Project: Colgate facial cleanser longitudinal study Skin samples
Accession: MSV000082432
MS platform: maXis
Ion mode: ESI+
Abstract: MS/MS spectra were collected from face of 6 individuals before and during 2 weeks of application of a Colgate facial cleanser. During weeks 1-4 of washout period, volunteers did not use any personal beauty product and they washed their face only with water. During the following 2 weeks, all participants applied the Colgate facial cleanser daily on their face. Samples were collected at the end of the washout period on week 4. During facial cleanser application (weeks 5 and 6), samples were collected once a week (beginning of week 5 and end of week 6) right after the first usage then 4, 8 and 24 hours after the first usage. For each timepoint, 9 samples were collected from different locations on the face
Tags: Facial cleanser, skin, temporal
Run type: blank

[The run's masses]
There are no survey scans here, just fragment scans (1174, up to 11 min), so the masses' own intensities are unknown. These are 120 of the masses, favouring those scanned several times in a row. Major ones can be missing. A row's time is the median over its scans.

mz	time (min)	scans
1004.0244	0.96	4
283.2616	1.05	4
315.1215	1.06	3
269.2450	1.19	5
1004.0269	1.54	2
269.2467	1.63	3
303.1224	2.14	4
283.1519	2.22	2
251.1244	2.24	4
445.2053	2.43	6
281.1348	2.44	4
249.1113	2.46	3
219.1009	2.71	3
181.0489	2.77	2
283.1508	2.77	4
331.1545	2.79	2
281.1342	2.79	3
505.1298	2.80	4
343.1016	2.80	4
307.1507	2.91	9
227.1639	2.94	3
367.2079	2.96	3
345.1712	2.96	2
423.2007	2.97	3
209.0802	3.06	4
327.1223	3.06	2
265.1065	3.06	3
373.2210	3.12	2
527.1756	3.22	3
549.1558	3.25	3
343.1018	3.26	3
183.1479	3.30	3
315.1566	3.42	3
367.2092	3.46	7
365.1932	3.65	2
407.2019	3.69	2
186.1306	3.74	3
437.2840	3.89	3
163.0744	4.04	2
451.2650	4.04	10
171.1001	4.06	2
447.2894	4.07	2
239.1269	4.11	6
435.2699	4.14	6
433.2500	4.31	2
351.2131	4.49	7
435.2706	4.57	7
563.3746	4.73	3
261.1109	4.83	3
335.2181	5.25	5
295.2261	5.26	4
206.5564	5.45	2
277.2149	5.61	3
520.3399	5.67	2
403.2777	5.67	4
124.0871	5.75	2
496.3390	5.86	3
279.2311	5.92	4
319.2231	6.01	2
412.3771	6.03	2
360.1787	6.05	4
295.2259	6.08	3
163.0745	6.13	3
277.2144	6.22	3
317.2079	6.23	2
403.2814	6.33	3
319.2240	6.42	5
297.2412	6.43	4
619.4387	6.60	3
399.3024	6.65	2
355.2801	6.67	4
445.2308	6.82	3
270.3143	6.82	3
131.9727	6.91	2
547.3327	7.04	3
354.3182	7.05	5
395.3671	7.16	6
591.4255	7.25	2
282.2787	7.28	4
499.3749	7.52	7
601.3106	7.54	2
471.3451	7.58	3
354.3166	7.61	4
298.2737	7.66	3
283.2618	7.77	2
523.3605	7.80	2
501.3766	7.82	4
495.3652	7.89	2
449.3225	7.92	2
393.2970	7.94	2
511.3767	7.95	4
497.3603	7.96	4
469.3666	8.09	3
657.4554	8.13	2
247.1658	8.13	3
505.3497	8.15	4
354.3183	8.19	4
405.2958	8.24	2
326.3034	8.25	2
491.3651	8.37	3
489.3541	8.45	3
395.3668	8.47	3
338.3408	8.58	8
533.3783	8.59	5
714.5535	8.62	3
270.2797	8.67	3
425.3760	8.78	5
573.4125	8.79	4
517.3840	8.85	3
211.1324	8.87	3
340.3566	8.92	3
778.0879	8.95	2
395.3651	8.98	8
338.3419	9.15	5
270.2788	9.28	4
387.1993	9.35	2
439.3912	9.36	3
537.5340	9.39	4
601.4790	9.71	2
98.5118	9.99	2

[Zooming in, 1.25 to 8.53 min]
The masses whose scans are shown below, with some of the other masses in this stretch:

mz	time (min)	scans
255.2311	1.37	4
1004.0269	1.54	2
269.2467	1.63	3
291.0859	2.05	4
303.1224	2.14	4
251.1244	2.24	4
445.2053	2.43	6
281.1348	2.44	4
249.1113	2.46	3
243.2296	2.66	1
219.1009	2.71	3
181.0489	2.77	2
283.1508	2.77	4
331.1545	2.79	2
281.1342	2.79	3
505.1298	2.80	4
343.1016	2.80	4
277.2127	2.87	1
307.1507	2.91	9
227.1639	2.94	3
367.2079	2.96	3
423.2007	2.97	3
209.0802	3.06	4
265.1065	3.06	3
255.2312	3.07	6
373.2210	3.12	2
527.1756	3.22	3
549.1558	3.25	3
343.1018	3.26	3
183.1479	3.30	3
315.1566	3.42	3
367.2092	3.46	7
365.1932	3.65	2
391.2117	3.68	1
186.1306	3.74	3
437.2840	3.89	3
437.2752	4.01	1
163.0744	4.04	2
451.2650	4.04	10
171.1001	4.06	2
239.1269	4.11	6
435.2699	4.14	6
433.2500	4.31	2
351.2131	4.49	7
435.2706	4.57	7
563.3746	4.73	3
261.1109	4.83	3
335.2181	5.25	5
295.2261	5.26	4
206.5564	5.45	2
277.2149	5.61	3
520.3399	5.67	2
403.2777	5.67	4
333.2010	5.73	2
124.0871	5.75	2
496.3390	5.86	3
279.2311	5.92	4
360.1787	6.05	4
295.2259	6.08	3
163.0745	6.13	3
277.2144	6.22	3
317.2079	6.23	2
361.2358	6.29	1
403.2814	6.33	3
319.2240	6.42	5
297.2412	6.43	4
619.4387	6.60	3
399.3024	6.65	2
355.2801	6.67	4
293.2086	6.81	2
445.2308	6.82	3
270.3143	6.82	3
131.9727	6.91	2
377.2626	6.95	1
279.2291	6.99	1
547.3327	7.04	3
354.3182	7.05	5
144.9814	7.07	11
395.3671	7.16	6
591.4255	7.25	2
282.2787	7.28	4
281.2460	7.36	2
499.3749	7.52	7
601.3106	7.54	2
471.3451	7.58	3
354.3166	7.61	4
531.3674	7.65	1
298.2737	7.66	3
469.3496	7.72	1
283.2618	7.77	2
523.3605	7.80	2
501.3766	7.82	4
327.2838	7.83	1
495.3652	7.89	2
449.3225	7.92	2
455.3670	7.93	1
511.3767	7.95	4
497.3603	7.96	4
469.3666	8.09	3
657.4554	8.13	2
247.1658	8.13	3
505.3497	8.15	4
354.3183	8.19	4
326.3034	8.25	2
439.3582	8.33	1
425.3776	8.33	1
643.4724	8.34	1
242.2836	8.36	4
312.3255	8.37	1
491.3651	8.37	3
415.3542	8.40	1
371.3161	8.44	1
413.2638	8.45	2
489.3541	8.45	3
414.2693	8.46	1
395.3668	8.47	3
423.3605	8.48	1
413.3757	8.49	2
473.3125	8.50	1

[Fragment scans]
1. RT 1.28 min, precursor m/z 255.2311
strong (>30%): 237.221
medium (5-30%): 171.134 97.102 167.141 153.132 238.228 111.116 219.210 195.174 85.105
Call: Ion C16H31O2+, likely [M+H]+ of C16H30O2; structure open. Estimated probability 0.95.
Annotated peaks:
- 237.221: C16H29O+ (loss of H2O)
- 219.210: C16H27+ (loss of 2 H2O)
- 195.174: C13H23O+ (loss of C3H8O)
- 111.116: C8H15+ (loss of C8H16O2)
- 97.102: C7H13+ (loss of C9H18O2)

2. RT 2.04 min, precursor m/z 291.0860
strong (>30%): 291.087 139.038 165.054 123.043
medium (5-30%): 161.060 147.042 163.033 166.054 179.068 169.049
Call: Formula C15H14O6, ion [M+H]+. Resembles epicatechin (c1(O)cc(C2Oc3cc(O)cc(O)c3CC2O)ccc1O) but not peak for peak; possibly an isomer. Alternative with the same formula: 3`,4,4`,5,7-Pentahydroxyflavan (Oc1cc(O)c2c(c1)OC(c1ccc(O)c(O)c1)CC2O). Class: Flavonoids.
Annotated peaks:
- 291.087: precursor
- 169.049: C8H9O4+ (loss of C7H6O2)
- 165.054: C9H9O3+ (loss of C6H6O3)
- 161.060: C10H9O2+ (loss of C5H6O4)
- 147.042: C9H7O2+ (loss of C6H8O4)
- 139.038: C7H7O3+ (loss of C8H8O3)
- 123.043: C7H7O2+ (loss of C8H8O4)

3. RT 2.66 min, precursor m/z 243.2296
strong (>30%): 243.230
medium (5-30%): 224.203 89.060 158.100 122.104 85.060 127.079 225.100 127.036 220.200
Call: Tentative composition C15H31O2+. A better scan would help confirm this.

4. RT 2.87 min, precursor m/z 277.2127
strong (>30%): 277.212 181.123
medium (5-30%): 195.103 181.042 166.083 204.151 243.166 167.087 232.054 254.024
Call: Composition C16H30NaO2+; not identified further. Another ion of the same compound would help confirm this. Some main peaks are unassigned, so the spectrum may be mixed.

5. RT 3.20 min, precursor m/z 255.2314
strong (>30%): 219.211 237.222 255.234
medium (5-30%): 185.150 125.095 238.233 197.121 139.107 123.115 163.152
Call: Ion C16H31O2+, likely [M+H]+ of C16H30O2; structure open. Estimated probability 0.95.
Possible structures for C16H30O2 [M+H]+ (probability):
- 5-Dodecyldihydro-2(3H)-furanone, CCCCCCCCCCCCC1CCC(=O)O1: 20%
- other: 80%
Annotated peaks:
- 255.234: precursor
- 237.222: C16H29O+ (loss of H2O)
- 219.211: C16H27+ (loss of 2 H2O)
- 125.095: C8H13O+ (loss of C8H18O)

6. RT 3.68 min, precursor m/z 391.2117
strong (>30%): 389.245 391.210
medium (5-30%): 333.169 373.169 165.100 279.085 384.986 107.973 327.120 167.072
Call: Tentative composition C20H32NaO6+. A better scan would help confirm this. Some main peaks are unassigned, so the spectrum may be mixed.

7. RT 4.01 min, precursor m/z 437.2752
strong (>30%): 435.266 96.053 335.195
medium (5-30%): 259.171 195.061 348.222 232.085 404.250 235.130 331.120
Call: Tentative composition C22H37N4O5+.

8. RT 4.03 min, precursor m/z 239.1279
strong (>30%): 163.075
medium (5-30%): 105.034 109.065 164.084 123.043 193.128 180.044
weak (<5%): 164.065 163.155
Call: Ion C13H19O4+, likely [M+H]+ of C13H18O4; structure open. Estimated probability 0.97.
Annotated peaks:
- 163.075: C10H11O2+ (loss of C3H8O2)
- 123.043: C7H7O2+ (loss of C6H12O2)
- 109.065: C7H9O+ (loss of C6H10O3)
- 105.034: C7H5O+ (loss of C6H14O3)

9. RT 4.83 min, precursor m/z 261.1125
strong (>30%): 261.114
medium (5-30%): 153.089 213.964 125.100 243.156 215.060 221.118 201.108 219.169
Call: Tentative composition C15H17O4+. A better scan would help confirm this.

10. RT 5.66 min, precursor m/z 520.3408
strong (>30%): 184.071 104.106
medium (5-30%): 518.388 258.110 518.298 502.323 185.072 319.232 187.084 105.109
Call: Lipid: LPC 18:2 (C26H50NO7P, [M+H]+).
Annotated peaks:
- 258.110: C8H21NO6P+
- 104.106: C5H14NO+

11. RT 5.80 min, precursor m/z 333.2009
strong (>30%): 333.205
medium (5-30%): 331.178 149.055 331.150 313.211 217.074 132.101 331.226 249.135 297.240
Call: Tentative composition C18H30NaO4+. Another ion of the same compound would help confirm this.

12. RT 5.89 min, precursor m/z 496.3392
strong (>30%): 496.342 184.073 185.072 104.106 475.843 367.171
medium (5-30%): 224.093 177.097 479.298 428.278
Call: Fragments are those of a lysophosphatidylcholine. Mass fits LPC 16:0, C24H50NO7P, as [M+H]+.
Annotated peaks:
- 496.342: precursor
- 428.278: C19H43NO7P+ (loss of C5H8)
- 224.093: C11H14NO4+
- 184.073: C5H15NO4P+
- 104.106: C5H14NO+

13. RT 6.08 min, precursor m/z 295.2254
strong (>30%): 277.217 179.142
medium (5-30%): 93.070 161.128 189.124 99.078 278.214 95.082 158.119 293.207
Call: Composition C18H31O3+; not identified further. Estimated probability 1.00.
Annotated peaks:
- 277.217: C18H29O2+ (loss of H2O)
- 179.142: C12H19O+ (loss of C6H12O2)
- 93.070: C7H9+

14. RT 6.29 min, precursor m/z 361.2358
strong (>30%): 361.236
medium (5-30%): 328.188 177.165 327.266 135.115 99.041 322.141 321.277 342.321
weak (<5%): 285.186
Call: Tentative composition C22H33O4+.

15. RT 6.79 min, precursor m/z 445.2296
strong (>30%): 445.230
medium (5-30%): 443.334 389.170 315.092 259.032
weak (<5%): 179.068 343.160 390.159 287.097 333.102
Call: Tentative composition C20H39NaO7P+. Another ion of the same compound would help confirm this.

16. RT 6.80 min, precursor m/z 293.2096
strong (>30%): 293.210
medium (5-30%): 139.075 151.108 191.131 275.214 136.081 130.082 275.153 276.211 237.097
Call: Tentative composition C18H29O3+. A better scan would help confirm this.

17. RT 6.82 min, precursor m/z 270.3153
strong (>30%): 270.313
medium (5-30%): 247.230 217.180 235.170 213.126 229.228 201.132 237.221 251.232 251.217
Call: Tentative composition C18H40N+.

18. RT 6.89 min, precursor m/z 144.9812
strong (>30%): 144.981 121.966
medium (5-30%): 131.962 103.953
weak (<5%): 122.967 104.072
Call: Likely inorganic or metal-containing ion. Estimated probability 0.80.

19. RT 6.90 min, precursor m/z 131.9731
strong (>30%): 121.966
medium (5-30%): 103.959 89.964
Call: Likely inorganic or metal-containing ion. Estimated probability 0.80.

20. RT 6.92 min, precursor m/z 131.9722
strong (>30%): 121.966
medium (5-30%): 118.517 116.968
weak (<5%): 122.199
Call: Likely inorganic or metal-containing ion. A better scan would help confirm this. Estimated probability 0.76.

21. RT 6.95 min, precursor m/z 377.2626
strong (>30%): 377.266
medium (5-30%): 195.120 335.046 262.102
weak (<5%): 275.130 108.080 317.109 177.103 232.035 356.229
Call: Composition C21H38NaO4+; not identified further. Another ion of the same compound would help confirm this.

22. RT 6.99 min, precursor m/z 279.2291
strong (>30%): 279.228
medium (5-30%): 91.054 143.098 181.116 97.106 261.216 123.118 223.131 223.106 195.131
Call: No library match. Formula: undetermined.

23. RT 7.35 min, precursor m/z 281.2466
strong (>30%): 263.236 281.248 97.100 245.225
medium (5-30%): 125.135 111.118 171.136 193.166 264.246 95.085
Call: Composition C18H33O2+; not identified further. Estimated probability 1.00.
Annotated peaks:
- 281.248: precursor
- 263.236: C18H31O+ (loss of H2O)
- 245.225: C18H29+ (loss of 2 H2O)
- 111.118: C8H15+ (loss of C10H18O2)
- 95.085: C7H11+ (loss of C11H22O2)

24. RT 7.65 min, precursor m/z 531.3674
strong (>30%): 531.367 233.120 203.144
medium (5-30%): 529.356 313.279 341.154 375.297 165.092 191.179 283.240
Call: Tentative composition C32H51O6+. A better scan would help confirm this.

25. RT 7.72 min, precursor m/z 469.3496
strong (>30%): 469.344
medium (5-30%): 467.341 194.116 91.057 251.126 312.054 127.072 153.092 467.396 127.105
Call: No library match. Formula: undetermined.

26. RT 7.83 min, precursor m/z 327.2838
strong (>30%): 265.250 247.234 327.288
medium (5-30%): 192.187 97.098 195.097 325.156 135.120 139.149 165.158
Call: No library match. Formula: undetermined. Low-mass fragments fit 139.149 C10H19+.

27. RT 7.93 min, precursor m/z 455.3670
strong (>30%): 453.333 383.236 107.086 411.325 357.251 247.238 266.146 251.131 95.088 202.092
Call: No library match. Formula: undetermined. Low-mass fragments fit 107.086 C8H11+.

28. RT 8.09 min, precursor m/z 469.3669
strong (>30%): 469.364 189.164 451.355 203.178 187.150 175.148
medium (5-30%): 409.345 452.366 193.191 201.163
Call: Composition C31H49O3+; not identified further. Estimated probability 0.98.
Possible structures for C31H48O3 [M+H]+ (probability):
- COC(=O)C12CCC(C)(C)CC1C1=CCC3C4(C)CC=CC(C)(C)C4CCC3(C)C1(C)CC2O: 15%
- COC(=O)C12CCC(C)(C)CC1C1=CCC3C4(C)CC(C=O)C(C)(C)C4CCC3(C)C1(C)CC2: 7%
- other: 78%
Annotated peaks:
- 469.364: precursor
- 451.355: C31H47O2+ (loss of H2O)
- 409.345: C29H45O+ (loss of C2H4O2)
- 203.178: C15H23+
- 201.163: C15H21+
- 189.164: C14H21+
- 175.148: C13H19+

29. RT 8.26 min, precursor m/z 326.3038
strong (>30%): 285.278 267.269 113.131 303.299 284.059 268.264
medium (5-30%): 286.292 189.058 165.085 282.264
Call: Composition C20H40NO2+; not identified further. Estimated probability 0.95.
Annotated peaks:
- 285.278: C18H37O2+ (loss of C2H3N)
- 268.264: C17H34NO+ (loss of C3H6O)
- 267.269: C18H35O+ (loss of C2H5NO)
- 113.131: C8H17+

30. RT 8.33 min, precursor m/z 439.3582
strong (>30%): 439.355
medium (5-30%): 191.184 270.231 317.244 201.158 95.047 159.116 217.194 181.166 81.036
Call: Tentative composition C30H47O2+. A better scan would help confirm this.

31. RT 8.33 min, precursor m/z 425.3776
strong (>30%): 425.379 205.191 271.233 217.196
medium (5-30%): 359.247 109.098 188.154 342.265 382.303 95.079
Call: Tentative composition C30H49O+. Some main peaks are unassigned, so the spectrum may be mixed.

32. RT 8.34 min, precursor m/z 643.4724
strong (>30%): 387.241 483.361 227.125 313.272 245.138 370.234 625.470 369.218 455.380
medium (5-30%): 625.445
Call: Tentative composition C36H67O9+. A better scan would help confirm this. Some main peaks are unassigned, so the spectrum may be mixed.

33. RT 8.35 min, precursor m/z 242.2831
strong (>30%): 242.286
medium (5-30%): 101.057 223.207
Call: Tentative composition C16H36N+. A better scan would help confirm this.

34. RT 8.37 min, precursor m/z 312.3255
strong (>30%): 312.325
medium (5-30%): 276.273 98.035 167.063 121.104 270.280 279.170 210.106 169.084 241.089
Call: Tentative composition C20H42NO+. A better scan would help confirm this.

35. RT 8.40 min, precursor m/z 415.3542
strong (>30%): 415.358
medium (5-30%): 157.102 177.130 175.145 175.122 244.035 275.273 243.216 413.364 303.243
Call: Tentative composition C28H47O2+. A better scan would help confirm this.

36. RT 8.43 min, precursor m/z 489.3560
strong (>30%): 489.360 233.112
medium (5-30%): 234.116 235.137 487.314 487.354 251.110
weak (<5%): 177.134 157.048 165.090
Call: Tentative composition C30H49O5+. A better scan would help confirm this.

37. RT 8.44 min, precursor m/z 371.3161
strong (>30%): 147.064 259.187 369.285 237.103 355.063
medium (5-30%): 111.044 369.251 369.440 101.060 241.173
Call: Tentative composition C22H43O4+. Some main peaks are unassigned, so the spectrum may be mixed.

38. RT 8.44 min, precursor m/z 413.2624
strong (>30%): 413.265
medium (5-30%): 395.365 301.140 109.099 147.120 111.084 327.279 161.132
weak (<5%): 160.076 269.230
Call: Tentative composition C24H38NaO4+. A better scan would help confirm this.

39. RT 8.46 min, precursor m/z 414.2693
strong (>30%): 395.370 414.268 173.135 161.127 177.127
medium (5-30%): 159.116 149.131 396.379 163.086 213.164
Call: Tentative composition C24H38NaO4+. The selected precursor is its M+1 isotope peak.

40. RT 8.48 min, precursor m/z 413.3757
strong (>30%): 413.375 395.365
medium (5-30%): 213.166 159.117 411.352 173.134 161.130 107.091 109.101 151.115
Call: Composition C29H49O+; not identified further.

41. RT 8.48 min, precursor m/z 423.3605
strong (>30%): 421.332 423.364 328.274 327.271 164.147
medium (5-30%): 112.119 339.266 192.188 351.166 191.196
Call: Tentative composition C30H47O+. A better scan would help confirm this. Some main peaks are unassigned, so the spectrum may be mixed.

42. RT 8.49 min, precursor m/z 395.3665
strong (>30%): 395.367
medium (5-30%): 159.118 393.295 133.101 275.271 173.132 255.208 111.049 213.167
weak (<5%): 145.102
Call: Tentative composition C29H47+.

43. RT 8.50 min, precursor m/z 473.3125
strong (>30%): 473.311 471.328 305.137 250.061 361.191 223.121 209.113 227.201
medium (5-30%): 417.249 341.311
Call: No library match. Formula: undetermined. Neutral losses: C4H8 to 417.249.

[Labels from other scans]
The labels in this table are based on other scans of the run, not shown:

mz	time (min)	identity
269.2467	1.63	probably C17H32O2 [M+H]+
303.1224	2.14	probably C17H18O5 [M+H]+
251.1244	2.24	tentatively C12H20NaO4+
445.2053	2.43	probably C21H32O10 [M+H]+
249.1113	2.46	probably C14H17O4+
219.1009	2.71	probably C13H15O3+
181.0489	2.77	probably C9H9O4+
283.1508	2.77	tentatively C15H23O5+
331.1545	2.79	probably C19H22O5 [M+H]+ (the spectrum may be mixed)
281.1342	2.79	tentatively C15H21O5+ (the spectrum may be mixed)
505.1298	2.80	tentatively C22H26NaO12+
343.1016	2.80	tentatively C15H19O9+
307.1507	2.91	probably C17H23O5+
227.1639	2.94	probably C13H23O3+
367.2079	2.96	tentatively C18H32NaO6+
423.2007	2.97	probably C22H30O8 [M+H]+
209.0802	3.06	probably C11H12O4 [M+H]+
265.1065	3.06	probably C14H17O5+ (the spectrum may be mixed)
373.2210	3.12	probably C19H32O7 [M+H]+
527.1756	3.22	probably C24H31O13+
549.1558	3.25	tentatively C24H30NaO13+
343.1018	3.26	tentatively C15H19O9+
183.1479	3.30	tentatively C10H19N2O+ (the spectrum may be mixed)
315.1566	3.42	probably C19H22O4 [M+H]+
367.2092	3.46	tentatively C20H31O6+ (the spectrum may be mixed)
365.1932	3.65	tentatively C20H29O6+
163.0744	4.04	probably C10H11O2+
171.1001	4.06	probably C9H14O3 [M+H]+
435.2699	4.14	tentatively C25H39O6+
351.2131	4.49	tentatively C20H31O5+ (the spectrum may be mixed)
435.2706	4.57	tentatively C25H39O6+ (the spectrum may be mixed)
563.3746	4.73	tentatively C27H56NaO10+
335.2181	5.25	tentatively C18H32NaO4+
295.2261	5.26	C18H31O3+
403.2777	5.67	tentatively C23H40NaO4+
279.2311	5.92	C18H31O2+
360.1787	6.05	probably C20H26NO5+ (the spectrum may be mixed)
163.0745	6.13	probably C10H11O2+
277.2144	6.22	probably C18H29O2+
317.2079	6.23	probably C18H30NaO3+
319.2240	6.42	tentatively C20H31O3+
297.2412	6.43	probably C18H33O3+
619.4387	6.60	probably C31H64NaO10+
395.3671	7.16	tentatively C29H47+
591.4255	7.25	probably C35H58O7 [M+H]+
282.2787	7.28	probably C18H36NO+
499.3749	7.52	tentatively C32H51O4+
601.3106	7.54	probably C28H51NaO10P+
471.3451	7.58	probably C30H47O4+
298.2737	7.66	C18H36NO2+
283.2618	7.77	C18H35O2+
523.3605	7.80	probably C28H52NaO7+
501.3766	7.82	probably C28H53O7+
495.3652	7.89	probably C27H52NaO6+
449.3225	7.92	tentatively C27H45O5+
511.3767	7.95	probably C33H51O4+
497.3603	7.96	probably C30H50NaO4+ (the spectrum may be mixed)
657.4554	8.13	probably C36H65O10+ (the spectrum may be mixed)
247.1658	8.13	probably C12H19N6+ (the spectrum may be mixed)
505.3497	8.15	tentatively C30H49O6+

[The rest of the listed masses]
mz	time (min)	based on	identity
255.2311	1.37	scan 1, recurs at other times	probably C16H30O2 [M+H]+ (perhaps background, or a peak's tail)
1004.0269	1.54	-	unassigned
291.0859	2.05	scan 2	tentatively epicatechin or an isomer, C15H14O6 [M+H]+
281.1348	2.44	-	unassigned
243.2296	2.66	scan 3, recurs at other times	tentatively C15H31O2+ (perhaps background, or a peak's tail)
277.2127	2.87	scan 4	probably C16H30NaO2+ (the spectrum may be mixed)
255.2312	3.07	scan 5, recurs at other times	probably C16H30O2 [M+H]+ (perhaps background, or a peak's tail)
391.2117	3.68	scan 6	tentatively C20H32NaO6+ (the spectrum may be mixed)
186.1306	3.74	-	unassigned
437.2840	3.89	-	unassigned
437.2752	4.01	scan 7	tentatively C22H37N4O5+
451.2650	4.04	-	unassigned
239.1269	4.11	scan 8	probably C13H18O4 [M+H]+
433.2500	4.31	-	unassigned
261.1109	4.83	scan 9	tentatively C15H17O4+
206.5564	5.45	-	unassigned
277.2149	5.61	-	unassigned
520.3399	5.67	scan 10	LPC 18:2, C26H50NO7P [M+H]+
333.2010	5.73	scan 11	tentatively C18H30NaO4+
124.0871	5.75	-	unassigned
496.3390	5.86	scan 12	LPC 16:0, C24H50NO7P [M+H]+
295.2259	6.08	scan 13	C18H31O3+
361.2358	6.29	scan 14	tentatively C22H33O4+
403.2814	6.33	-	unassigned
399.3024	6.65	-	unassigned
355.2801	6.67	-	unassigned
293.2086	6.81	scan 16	tentatively C18H29O3+
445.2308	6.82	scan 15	tentatively C20H39NaO7P+
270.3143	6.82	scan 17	tentatively C18H40N+
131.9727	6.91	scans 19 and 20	probably an inorganic or metal-containing ion
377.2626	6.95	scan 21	probably C21H38NaO4+
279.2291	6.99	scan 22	unassigned
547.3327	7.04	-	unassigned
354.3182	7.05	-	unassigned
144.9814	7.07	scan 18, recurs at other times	probably an inorganic or metal-containing ion (perhaps background, or a peak's tail)
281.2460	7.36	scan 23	C18H33O2+
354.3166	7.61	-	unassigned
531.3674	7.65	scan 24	tentatively C32H51O6+
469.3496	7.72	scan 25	unassigned
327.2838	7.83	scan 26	unassigned
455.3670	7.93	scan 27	unassigned
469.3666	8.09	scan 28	C31H49O3+
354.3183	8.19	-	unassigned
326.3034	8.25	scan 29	C20H40NO2+
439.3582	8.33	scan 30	tentatively C30H47O2+
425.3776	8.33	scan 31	tentatively C30H49O+ (the spectrum may be mixed)
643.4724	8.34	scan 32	tentatively C36H67O9+ (the spectrum may be mixed)
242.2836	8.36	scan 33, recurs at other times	tentatively C16H36N+ (perhaps background, or a peak's tail)
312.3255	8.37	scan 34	tentatively C20H42NO+
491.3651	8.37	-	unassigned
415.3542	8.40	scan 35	tentatively C28H47O2+
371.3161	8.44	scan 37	tentatively C22H43O4+ (the spectrum may be mixed)
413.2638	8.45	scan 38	tentatively C24H38NaO4+
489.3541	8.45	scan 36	tentatively C30H49O5+
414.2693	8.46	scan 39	perhaps an isotope peak of C24H38NaO4+
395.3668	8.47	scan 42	tentatively C29H47+
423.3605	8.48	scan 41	tentatively C30H47O+ (the spectrum may be mixed)
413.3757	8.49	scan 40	probably C29H49O+
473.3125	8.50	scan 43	unassigned